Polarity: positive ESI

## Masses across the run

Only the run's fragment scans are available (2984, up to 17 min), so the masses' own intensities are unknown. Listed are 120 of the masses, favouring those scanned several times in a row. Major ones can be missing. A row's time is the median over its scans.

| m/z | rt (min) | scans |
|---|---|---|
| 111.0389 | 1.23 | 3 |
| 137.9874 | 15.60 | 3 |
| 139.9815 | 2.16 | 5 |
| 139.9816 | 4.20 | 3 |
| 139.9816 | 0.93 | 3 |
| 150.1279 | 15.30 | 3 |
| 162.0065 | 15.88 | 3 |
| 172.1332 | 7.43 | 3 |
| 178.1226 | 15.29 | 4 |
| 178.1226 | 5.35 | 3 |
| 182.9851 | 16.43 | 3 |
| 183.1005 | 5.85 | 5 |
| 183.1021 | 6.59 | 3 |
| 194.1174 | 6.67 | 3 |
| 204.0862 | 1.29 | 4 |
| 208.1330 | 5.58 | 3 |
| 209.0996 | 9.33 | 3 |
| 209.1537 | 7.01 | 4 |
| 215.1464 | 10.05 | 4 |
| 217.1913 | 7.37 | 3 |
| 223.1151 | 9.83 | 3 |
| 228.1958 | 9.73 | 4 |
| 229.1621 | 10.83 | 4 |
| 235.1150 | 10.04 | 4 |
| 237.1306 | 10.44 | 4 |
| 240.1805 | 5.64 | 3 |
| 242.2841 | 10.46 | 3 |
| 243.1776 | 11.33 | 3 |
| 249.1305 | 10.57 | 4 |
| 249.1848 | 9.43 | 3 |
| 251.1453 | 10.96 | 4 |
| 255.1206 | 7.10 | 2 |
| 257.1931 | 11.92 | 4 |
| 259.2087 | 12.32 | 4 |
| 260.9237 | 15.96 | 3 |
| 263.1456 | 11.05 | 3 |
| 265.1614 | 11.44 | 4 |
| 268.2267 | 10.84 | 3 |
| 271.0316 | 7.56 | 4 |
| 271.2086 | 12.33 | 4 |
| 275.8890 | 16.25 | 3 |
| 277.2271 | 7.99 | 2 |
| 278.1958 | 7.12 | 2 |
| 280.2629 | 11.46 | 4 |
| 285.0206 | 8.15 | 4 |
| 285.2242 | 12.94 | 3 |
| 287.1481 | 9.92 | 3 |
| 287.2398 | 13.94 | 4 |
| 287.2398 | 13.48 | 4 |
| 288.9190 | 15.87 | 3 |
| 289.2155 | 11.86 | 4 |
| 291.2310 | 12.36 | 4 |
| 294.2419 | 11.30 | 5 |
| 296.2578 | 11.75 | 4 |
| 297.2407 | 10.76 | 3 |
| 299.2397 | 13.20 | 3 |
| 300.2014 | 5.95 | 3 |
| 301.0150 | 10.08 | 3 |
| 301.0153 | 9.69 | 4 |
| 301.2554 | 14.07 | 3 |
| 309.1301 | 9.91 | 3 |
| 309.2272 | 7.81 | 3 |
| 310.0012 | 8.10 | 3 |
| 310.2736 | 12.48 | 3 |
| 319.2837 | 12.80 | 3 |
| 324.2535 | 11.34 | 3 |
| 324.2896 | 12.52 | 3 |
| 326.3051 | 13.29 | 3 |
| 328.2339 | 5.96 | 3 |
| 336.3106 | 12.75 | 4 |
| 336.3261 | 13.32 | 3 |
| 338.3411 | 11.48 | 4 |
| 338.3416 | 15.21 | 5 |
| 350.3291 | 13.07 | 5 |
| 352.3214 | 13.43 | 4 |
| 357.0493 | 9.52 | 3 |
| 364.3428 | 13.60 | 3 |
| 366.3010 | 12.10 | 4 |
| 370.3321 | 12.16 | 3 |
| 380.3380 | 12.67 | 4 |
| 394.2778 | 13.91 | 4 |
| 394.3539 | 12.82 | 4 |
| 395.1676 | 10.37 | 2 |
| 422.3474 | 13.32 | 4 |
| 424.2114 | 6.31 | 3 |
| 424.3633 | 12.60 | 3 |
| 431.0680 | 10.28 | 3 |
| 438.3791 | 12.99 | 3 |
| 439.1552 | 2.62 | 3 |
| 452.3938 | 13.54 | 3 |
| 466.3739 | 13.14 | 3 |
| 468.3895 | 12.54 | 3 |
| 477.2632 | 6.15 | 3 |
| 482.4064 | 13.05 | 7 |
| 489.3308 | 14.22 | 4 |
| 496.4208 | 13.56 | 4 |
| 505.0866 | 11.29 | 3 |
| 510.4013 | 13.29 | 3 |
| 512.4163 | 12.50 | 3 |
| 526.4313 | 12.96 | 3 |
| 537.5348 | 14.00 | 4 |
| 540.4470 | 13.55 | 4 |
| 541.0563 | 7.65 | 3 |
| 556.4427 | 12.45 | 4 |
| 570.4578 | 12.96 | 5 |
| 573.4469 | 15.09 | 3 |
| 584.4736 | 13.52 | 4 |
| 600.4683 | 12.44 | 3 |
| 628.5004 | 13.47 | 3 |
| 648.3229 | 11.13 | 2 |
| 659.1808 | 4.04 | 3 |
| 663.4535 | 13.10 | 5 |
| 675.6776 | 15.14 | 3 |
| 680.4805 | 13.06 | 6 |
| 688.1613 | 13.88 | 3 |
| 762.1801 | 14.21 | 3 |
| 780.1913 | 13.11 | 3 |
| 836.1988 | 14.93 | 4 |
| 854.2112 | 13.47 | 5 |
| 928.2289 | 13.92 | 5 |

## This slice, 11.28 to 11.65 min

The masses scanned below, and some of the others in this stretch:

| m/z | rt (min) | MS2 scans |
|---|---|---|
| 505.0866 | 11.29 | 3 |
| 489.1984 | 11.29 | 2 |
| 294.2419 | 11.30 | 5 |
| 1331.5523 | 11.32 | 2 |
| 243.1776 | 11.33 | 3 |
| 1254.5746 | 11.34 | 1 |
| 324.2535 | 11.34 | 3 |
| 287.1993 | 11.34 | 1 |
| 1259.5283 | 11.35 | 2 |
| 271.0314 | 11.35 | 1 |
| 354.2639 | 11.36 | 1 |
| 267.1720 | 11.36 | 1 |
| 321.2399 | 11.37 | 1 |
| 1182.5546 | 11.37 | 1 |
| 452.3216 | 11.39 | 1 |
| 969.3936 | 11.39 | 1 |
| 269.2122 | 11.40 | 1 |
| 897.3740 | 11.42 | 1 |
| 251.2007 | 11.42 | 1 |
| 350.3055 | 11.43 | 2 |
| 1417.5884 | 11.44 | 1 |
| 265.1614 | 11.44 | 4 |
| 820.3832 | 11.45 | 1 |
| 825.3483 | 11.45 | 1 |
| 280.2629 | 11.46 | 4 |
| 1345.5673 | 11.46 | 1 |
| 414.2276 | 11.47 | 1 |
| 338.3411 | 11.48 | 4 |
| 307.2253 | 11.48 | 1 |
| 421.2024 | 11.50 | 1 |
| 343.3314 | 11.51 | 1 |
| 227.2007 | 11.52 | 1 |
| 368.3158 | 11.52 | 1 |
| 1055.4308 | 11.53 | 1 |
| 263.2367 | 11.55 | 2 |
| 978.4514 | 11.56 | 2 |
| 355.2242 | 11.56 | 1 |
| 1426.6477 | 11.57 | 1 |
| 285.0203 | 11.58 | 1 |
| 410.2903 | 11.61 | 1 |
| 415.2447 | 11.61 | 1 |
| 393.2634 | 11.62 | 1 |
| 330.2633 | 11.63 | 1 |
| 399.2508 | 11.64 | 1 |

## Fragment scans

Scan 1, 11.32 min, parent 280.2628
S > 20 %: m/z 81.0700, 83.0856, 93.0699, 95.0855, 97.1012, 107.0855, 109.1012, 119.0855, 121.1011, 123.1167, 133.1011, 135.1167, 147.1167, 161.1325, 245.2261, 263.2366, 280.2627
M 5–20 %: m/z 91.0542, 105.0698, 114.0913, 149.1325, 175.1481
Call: Composition C18H34NO+; not identified further. Confidence 0.99. Likely class: Fatty Acyls.
Fragment ions: 81.0700: C6H9+ | 83.0856: C6H11+ | 91.0542: C7H7+ | 93.0699: C7H9+ | 95.0855: C7H11+ | 97.1012: C7H13+ | 105.0698: C8H9+ | 107.0855: C8H11+ | 109.1012: C8H13+ | 114.0913: C6H12NO+ | 119.0855: C9H11+ | 121.1011: C9H13+ | 123.1167: C9H15+ | 133.1011: C10H13+ | 135.1167: C10H15+ | 147.1167: C11H15+ | 149.1325: C11H17+ | 245.2261: C18H29+ | 263.2366: C18H31O+ | 280.2627: C18H34NO+ precursor

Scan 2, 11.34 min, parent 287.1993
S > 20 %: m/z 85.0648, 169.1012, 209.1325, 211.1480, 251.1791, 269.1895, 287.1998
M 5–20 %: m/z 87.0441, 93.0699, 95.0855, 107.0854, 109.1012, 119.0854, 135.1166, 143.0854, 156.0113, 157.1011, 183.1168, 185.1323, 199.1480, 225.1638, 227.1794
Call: Composition C19H27O2+; not identified further. Confidence 0.99.
Fragment ions: 85.0648: C5H9O+ | 87.0441: C4H7O2+ | 93.0699: C7H9+ | 95.0855: C7H11+ | 107.0854: C8H11+ | 109.1012: C8H13+ | 119.0854: C9H11+ | 135.1166: C10H15+ | 143.0854: C11H11+ | 157.1011: C12H13+ | 169.1012: C13H13+ | 183.1168: C14H15+ | 185.1323: C14H17+ | 199.1480: C15H19+ | 209.1325: C16H17+ | 211.1480: C16H19+ | 225.1638: C17H21+ | 227.1794: C17H23+ | 251.1791: C19H23+ | 269.1895: C19H25O+ | 287.1998: C19H27O2+ precursor

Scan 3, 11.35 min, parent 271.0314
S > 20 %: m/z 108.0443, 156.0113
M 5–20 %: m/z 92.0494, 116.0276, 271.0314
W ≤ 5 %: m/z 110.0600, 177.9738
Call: [M+H]+, C9H10N4O2S2, Cc1nnc(NS(=O)(=O)c2ccc(N)cc2)s1, sulfamethizole [level 2].
Fragment ions: 92.0494: C6H6N+ (*c1ccc(N)cc1) | 108.0443: C6H6NO+ | 110.0600: C6H8NO+ | 116.0276: C3H6N3S+ | 156.0113: C6H6NO2S+ (*S(=O)(=O)c1ccc(N)cc1) | 271.0314: C9H11N4O2S2+ precursor

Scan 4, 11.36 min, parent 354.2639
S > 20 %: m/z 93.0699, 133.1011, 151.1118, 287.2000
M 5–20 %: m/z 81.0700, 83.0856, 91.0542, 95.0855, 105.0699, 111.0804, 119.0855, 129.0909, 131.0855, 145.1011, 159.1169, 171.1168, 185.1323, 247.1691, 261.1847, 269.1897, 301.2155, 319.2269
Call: Ion C20H36NO4+, likely [M+NH4]+ of C20H32O4; structure open. Confidence 0.99.
Fragment ions: 81.0700: C6H9+ | 83.0856: C6H11+ | 91.0542: C7H7+ | 93.0699: C7H9+ | 95.0855: C7H11+ | 105.0699: C8H9+ | 111.0804: C7H11O+ | 119.0855: C9H11+ | 129.0909: C7H13O2+ | 131.0855: C10H11+ | 133.1011: C10H13+ | 145.1011: C11H13+ | 151.1118: C10H15O+ | 159.1169: C12H15+ | 171.1168: C13H15+ | 185.1323: C14H17+ | 261.1847: C17H25O2+ | 269.1897: C19H25O+ | 287.2000: C19H27O2+ | 301.2155: C20H29O2+ | 319.2269: C20H31O3+

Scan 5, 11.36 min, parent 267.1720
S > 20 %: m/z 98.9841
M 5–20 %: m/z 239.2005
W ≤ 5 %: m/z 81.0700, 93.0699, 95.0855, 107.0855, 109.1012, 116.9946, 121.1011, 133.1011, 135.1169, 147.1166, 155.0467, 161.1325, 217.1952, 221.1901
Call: Likely Tributyl phosphate, CCCCOP(=O)(OCCCC)OCCCC (C12H27O4P, [M+H]+). Confidence 0.81. Likely class: Organic phosphoric acids and derivatives.
Fragment ions: 98.9841: H4O4P+
Structure candidates for C12H27O4P [M+H]+, most likely first: Tributyl phosphate, CCCCOP(=O)(OCCCC)OCCCC, p=0.81 | not listed, p=0.19

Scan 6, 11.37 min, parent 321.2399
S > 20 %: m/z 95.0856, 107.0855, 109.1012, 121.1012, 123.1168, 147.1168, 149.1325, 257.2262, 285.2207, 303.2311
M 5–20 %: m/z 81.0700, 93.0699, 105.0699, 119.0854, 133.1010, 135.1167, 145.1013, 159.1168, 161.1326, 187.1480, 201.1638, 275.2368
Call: Ion C20H33O3+, likely [M+H]+ of C20H32O3; structure open. Confidence 0.84. Likely class: Prenol lipids.
Fragment ions: 81.0700: C6H9+ | 93.0699: C7H9+ | 95.0856: C7H11+ | 105.0699: C8H9+ | 107.0855: C8H11+ | 109.1012: C8H13+ | 119.0854: C9H11+ | 121.1012: C9H13+ | 123.1168: C9H15+ | 133.1010: C10H13+ | 135.1167: C10H15+ | 145.1013: C11H13+ | 147.1168: C11H15+ | 149.1325: C11H17+ | 159.1168: C12H15+ | 161.1326: C12H17+ | 187.1480: C14H19+ | 201.1638: C15H21+ | 257.2262: C19H29+ | 275.2368: C19H31O+ | 285.2207: C20H29O+ | 303.2311: C20H31O2+

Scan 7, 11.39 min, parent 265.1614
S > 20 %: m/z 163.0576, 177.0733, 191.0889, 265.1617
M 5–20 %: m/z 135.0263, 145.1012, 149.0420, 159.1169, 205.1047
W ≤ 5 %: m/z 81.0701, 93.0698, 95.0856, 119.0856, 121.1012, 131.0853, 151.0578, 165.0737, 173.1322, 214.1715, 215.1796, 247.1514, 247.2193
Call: Best ion formula, uncertain: C16H25OS+. Confidence 0.89.
Fragment ions: 81.0701: C6H9+ | 93.0698: C7H9+ | 95.0856: C7H11+ | 119.0856: C9H11+ | 121.1012: C9H13+ | 131.0853: C10H11+ | 135.0263: C8H7S+ | 145.1012: C11H13+ | 149.0420: C9H9S+ | 151.0578: C9H11S+ | 159.1169: C12H15+ | 163.0576: C10H11S+ | 165.0737: C10H13S+ | 173.1322: C13H17+ | 177.0733: C11H13S+ | 191.0889: C12H15S+ | 205.1047: C13H17S+ | 214.1715: C16H22+• | 215.1796: C16H23+ | 247.1514: C16H23S+ | 265.1617: C16H25OS+ precursor

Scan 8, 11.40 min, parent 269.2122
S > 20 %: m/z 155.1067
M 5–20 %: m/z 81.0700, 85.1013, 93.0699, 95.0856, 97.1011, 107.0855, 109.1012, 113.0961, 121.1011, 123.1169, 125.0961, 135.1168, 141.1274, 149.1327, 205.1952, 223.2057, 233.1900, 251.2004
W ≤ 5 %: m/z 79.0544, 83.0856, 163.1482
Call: A weak lead: FA 16:2;O, C16H28O3, [M+H]+. Confidence 0.56.
Fragment ions: 81.0700: C6H9+ | 85.1013: C6H13+ | 93.0699: C7H9+ | 95.0856: C7H11+ | 97.1011: C7H13+ | 107.0855: C8H11+ | 109.1012: C8H13+ | 113.0961: C7H13O+ | 121.1011: C9H13+ | 123.1169: C9H15+ | 125.0961: C8H13O+ | 135.1168: C10H15+ | 141.1274: C9H17O+ | 149.1327: C11H17+ | 155.1067: C9H15O2+ | 205.1952: C15H25+ | 223.2057: C15H27O+ | 233.1900: C16H25O+ | 251.2004: C16H27O2+

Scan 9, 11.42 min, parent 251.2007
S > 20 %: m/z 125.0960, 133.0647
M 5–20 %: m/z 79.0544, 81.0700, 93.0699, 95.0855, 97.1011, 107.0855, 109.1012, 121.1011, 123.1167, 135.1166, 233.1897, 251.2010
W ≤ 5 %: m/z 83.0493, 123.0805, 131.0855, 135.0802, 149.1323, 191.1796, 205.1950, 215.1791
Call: Elutes with scan 8, and the two masses fit one molecule, C16H28O3, as [M+H]+ there and [M+H-H2O]+ here. The ion is then C16H27O2+.
Fragment ions: 79.0544: C6H7+ | 81.0700: C6H9+ | 83.0493: C5H7O+ | 93.0699: C7H9+ | 95.0855: C7H11+ | 97.1011: C7H13+ | 107.0855: C8H11+ | 109.1012: C8H13+ | 121.1011: C9H13+ | 123.1167: C9H15+ | 125.0960: C8H13O+ | 133.0647: C9H9O+ | 135.0802: C9H11O+ | 135.1166: C10H15+ | 205.1950: C15H25+ | 215.1791: C16H23+ | 233.1897: C16H25O+ | 251.2010: C16H27O2+ precursor

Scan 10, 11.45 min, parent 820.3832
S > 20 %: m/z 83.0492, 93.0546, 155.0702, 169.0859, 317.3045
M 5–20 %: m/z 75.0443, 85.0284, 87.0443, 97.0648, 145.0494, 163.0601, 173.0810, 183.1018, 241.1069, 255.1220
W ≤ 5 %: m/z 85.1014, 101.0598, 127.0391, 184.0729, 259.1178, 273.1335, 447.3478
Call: Low-mass fragments fit 93.0546 C3H9O3+, 87.0443 C4H7O2+, 85.0284 C4H5O2+, 75.0443 C3H7O2+.

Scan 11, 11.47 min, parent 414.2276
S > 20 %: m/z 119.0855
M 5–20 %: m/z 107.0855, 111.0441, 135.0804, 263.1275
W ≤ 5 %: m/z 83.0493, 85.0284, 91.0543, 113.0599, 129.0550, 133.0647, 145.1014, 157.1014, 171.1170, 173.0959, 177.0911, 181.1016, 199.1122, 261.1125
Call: Composition C24H32NO5+; not identified further. Confidence 0.96.
Fragment ions: 83.0493: C5H7O+ | 107.0855: C8H11+ | 111.0441: C6H7O2+ | 119.0855: C9H11+ | 133.0647: C9H9O+ | 135.0804: C9H11O+ | 263.1275: C15H19O4+

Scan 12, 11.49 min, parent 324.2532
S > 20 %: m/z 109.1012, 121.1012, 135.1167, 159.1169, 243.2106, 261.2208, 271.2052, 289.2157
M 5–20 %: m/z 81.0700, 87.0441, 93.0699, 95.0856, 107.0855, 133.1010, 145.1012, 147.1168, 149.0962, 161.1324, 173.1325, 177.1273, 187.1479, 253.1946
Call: Ion C19H34NO3+, likely [M+NH4]+ of C19H30O3; structure open. Confidence 0.97.
Fragment ions: 81.0700: C6H9+ | 87.0441: C4H7O2+ | 93.0699: C7H9+ | 95.0856: C7H11+ | 107.0855: C8H11+ | 109.1012: C8H13+ | 121.1012: C9H13+ | 133.1010: C10H13+ | 135.1167: C10H15+ | 145.1012: C11H13+ | 147.1168: C11H15+ | 149.0962: C10H13O+ | 159.1169: C12H15+ | 161.1324: C12H17+ | 173.1325: C13H17+ | 177.1273: C12H17O+ | 243.2106: C18H27+ | 253.1946: C19H25+ | 261.2208: C18H29O+ | 271.2052: C19H27O+ | 289.2157: C19H29O2+

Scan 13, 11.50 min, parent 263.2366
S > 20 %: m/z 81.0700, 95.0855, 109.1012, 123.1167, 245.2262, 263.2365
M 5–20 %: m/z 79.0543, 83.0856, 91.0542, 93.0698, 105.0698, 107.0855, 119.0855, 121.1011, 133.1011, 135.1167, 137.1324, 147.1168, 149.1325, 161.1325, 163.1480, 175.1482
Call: Composition C18H31O+; not identified further. Confidence 1.00. Likely class: Fatty Acyls.
Fragment ions: 79.0543: C6H7+ | 81.0700: C6H9+ | 83.0856: C6H11+ | 91.0542: C7H7+ | 93.0698: C7H9+ | 95.0855: C7H11+ | 105.0698: C8H9+ | 107.0855: C8H11+ | 109.1012: C8H13+ | 119.0855: C9H11+ | 121.1011: C9H13+ | 123.1167: C9H15+ | 133.1011: C10H13+ | 135.1167: C10H15+ | 137.1324: C10H17+ | 147.1168: C11H15+ | 149.1325: C11H17+ | 161.1325: C12H17+ | 163.1480: C12H19+ | 175.1482: C13H19+ | 245.2262: C18H29+ | 263.2365: C18H31O+ precursor

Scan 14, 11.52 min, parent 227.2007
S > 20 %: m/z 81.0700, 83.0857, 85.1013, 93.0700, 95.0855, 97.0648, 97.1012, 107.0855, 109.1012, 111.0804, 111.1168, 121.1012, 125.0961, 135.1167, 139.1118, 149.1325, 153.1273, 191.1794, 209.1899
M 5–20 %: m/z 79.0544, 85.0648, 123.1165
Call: Ion C14H27O2+, likely [M+H]+ of C14H26O2; structure open. Confidence 0.96.
Fragment ions: 79.0544: C6H7+ | 81.0700: C6H9+ | 83.0857: C6H11+ | 85.0648: C5H9O+ | 85.1013: C6H13+ | 93.0700: C7H9+ | 95.0855: C7H11+ | 97.0648: C6H9O+ | 97.1012: C7H13+ | 107.0855: C8H11+ | 109.1012: C8H13+ | 111.0804: C7H11O+ | 111.1168: C8H15+ | 121.1012: C9H13+ | 123.1165: C9H15+ | 125.0961: C8H13O+ | 139.1118: C9H15O+ | 149.1325: C11H17+ | 153.1273: C10H17O+ | 191.1794: C14H23+ | 209.1899: C14H25O+
Structure candidates, most likely first: delta-Tetradecalactone, CCCCCCCCCC1CCCC(=O)O1 as [M+H]+, p=0.25 | gamma-Tetradecalactone, CCCCCCCCCCC1CCC(=O)O1 as [M+H]+, p=0.07 | hydroxytetradecanoate, CCCCCCCCCCCC(O)CC(=O)O as [M+H-H2O]+, p=0.06 | not listed, p=0.62

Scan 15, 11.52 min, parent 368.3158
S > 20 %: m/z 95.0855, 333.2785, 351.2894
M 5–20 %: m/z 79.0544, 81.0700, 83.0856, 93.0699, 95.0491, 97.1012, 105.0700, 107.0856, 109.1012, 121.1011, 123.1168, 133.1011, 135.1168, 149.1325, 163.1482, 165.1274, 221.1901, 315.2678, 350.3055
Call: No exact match. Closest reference: 5-(1,2,4a,5-tetramethyl-7-oxo-3,4,8,8a-tetrahydro-2H-naphthalen-1-yl)-3-methylpentanoic acid, CC1=CC(=O)CC2C1(C)CCC(C)C2(C)CCC(C)CC(=O)O ([M+NH4]+ 338.2690), shifted by +30.0470 (+C2H6). Formula C22H38O3, [M+NH4]+. The link is tentative.
Fragment ions: 79.0544: C6H7+ | 81.0700: C6H9+ | 83.0856: C6H11+ | 93.0699: C7H9+ | 95.0855: C7H11+ | 97.1012: C7H13+ | 105.0700: C8H9+ | 107.0856: C8H11+ | 109.1012: C8H13+ | 121.1011: C9H13+ | 123.1168: C9H15+ | 133.1011: C10H13+ | 135.1168: C10H15+ | 149.1325: C11H17+ | 163.1482: C12H19+ | 165.1274: C11H17O+ | 221.1901: C15H25O+ | 315.2678: C22H35O+ | 333.2785: C22H37O2+ | 351.2894: C22H39O3+

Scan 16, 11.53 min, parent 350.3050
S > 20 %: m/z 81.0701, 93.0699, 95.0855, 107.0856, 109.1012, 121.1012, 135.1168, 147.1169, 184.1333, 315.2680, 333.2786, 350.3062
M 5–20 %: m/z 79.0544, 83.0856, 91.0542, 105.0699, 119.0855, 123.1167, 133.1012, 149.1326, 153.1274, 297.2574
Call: Composition C22H40NO2+; not identified further. Confidence 1.00.
Fragment ions: 79.0544: C6H7+ | 81.0701: C6H9+ | 83.0856: C6H11+ | 91.0542: C7H7+ | 93.0699: C7H9+ | 95.0855: C7H11+ | 105.0699: C8H9+ | 107.0856: C8H11+ | 109.1012: C8H13+ | 119.0855: C9H11+ | 121.1012: C9H13+ | 123.1167: C9H15+ | 133.1012: C10H13+ | 135.1168: C10H15+ | 147.1169: C11H15+ | 149.1326: C11H17+ | 153.1274: C10H17O+ | 184.1333: C10H18NO2+ | 297.2574: C22H33+ | 315.2680: C22H35O+ | 333.2786: C22H37O2+ | 350.3062: C22H40NO2+ precursor

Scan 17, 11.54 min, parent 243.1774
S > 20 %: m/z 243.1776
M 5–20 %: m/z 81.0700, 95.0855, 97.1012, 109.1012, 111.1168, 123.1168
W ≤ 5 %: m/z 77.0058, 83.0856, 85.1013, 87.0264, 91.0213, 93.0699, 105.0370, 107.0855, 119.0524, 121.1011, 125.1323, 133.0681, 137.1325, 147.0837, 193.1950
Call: Ion C14H27OS+, likely [M+H]+ of C14H26OS; structure open. Confidence 0.79.
Fragment ions: 77.0058: C2H5OS+ | 81.0700: C6H9+ | 83.0856: C6H11+ | 85.1013: C6H13+ | 87.0264: C4H7S+ | 91.0213: C3H7OS+ | 93.0699: C7H9+ | 95.0855: C7H11+ | 97.1012: C7H13+ | 105.0370: C4H9OS+ | 107.0855: C8H11+ | 109.1012: C8H13+ | 111.1168: C8H15+ | 119.0524: C5H11OS+ | 121.1011: C9H13+ | 123.1168: C9H15+ | 125.1323: C9H17+ | 133.0681: C6H13OS+ | 137.1325: C10H17+ | 147.0837: C7H15OS+ | 193.1950: C14H25+ | 243.1776: C14H27OS+ precursor

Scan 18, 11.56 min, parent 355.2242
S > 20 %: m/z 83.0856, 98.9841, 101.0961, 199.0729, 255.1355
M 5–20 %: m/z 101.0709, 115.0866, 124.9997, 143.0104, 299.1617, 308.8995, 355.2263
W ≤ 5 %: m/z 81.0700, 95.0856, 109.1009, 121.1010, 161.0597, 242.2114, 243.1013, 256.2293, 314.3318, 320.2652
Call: Ion C16H36O6P+, likely [M+H]+ of C16H35O6P; structure open. Confidence 0.97. Likely class: Organic phosphoric acids and derivatives.
Fragment ions: 83.0856: C6H11+ | 95.0856: C7H11+ | 98.9841: H4O4P+ | 101.0961: C6H13O+ | 109.1009: C8H13+ | 124.9997: C2H6O4P+ | 143.0104: C2H8O5P+ | 199.0729: C6H16O5P+ | 255.1355: C10H24O5P+ | 299.1617: C12H28O6P+ | 355.2263: C16H36O6P+ precursor
Structure candidates for C16H35O6P [M+H]+, most likely first: CCCCOCCOP(=O)(OCCCC)OCCOCCCC (in silico), p=0.22 | not listed, p=0.78

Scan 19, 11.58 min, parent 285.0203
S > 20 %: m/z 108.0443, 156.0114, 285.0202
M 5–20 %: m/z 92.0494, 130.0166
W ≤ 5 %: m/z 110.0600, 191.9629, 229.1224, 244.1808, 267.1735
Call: C10H9ClN4O2S, seen as [M+H]+. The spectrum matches Sulfachloropyridazine, Nc1ccc(S(=O)(=O)Nc2ccc(Cl)nn2)cc1 (MSI level 2).
Fragment ions: 92.0494: C6H6N+ (*c1ccc(N)cc1) | 108.0443: C6H6NO+ | 110.0600: C6H8NO+ | 130.0166: C4H5ClN3+ (*Nc1ccc(Cl)nn1) | 156.0114: C6H6NO2S+ (*S(=O)(=O)c1ccc(N)cc1) | 285.0202: C10H10ClN4O2S+ precursor

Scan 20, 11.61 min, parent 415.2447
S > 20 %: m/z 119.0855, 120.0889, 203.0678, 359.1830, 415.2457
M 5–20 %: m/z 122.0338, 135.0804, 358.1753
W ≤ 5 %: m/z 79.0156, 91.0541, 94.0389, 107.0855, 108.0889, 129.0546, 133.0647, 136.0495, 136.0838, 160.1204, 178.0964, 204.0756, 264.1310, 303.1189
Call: Composition C23H36NaO5+; not identified further. Another ion of the same compound would help confirm this. Confidence 0.97.
Fragment ions: 107.0855: C8H11+ | 119.0855: C9H11+ | 129.0546: C6H9O3+ | 135.0804: C9H11O+ | 203.0678: C10H12NaO3+ | 358.1753: C19H27NaO5+• | 359.1830: C19H28NaO5+ | 415.2457: C23H36NaO5+ precursor

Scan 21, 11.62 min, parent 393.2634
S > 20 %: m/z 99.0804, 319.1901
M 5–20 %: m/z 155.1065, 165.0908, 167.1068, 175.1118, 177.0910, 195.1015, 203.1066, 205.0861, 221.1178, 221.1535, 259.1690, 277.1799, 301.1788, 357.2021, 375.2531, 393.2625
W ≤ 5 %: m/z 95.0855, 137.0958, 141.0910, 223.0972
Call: Composition C23H37O5+; not identified further. Confidence 0.99.
Fragment ions: 99.0804: C6H11O+ | 155.1065: C9H15O2+ | 165.0908: C10H13O2+ | 167.1068: C10H15O2+ | 175.1118: C12H15O+ | 177.0910: C11H13O2+ | 195.1015: C11H15O3+ | 203.1066: C13H15O2+ | 205.0861: C12H13O3+ | 221.1178: C13H17O3+ | 221.1535: C14H21O2+ | 259.1690: C17H23O2+ | 277.1799: C17H25O3+ | 319.1901: C19H27O4+ | 375.2531: C23H35O4+ | 393.2625: C23H37O5+ precursor

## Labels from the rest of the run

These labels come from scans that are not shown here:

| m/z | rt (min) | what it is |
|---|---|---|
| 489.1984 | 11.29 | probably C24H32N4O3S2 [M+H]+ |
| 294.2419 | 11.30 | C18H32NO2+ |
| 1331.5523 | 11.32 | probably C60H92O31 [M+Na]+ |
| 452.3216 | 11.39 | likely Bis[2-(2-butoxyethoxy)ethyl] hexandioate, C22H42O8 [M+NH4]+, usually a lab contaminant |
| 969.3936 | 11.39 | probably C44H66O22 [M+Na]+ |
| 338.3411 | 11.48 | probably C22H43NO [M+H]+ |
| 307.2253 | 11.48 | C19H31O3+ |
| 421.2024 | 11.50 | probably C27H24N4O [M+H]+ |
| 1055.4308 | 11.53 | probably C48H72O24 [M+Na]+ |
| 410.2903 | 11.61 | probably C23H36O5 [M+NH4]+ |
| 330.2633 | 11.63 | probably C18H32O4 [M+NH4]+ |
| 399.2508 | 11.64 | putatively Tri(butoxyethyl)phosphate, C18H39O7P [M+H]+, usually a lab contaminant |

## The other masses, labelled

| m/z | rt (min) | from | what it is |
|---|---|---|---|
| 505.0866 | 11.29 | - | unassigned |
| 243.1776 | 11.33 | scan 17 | probably C14H26OS [M+H]+ |
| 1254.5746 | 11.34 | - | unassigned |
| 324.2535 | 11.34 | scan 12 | probably C19H30O3 [M+NH4]+ |
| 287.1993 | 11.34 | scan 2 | C19H27O2+ |
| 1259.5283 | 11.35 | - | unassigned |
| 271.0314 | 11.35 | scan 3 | putatively sulfamethizole, C9H10N4O2S2 [M+H]+, often an added standard |
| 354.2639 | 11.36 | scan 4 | probably C20H32O4 [M+NH4]+ |
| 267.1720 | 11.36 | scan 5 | likely Tributyl phosphate, C12H27O4P [M+H]+, usually a lab contaminant |
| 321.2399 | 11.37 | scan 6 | probably C20H32O3 [M+H]+ |
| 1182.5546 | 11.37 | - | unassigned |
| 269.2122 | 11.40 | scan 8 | tentatively FA 16:2;O, C16H28O3 [M+H]+ |
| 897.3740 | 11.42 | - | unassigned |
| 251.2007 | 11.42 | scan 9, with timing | probably [M+H-H2O]+ of the molecule that gives 269.2122 (tentatively FA 16:2;O) |
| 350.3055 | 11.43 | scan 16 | C22H40NO2+ |
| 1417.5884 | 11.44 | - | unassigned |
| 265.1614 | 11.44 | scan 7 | tentatively C16H25OS+ |
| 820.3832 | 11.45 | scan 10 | unassigned |
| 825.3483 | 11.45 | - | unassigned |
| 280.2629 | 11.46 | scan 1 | C18H34NO+ |
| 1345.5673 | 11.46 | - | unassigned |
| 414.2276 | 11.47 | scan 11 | C24H32NO5+ |
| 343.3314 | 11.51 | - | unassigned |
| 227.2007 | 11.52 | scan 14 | probably C14H26O2 [M+H]+ |
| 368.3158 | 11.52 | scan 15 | probably C22H38O3 [M+NH4]+ |
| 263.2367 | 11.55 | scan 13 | C18H31O+ |
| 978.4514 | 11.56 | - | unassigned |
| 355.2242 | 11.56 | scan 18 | probably C16H35O6P [M+H]+ |
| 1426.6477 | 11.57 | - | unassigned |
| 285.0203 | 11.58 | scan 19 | putatively Sulfachloropyridazine, C10H9ClN4O2S [M+H]+, often an added standard |
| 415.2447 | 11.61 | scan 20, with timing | probably [M+Na]+ of the molecule that gives 410.2903 (C23H36O5) |
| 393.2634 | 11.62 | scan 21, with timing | probably [M+H]+ of the molecule that gives 410.2903 (C23H36O5) |

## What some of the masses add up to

- At 11.40 min, 2 masses probably come from one molecule, tentatively FA 16:2;O (C16H28O3): 269.2122 [M+H]+ and 251.2007 [M+H-H2O]+.
- At 11.61 min, 3 masses probably come from one molecule, C23H36O5: 410.2903 [M+NH4]+, 393.2634 [M+H]+ and 415.2447 [M+Na]+.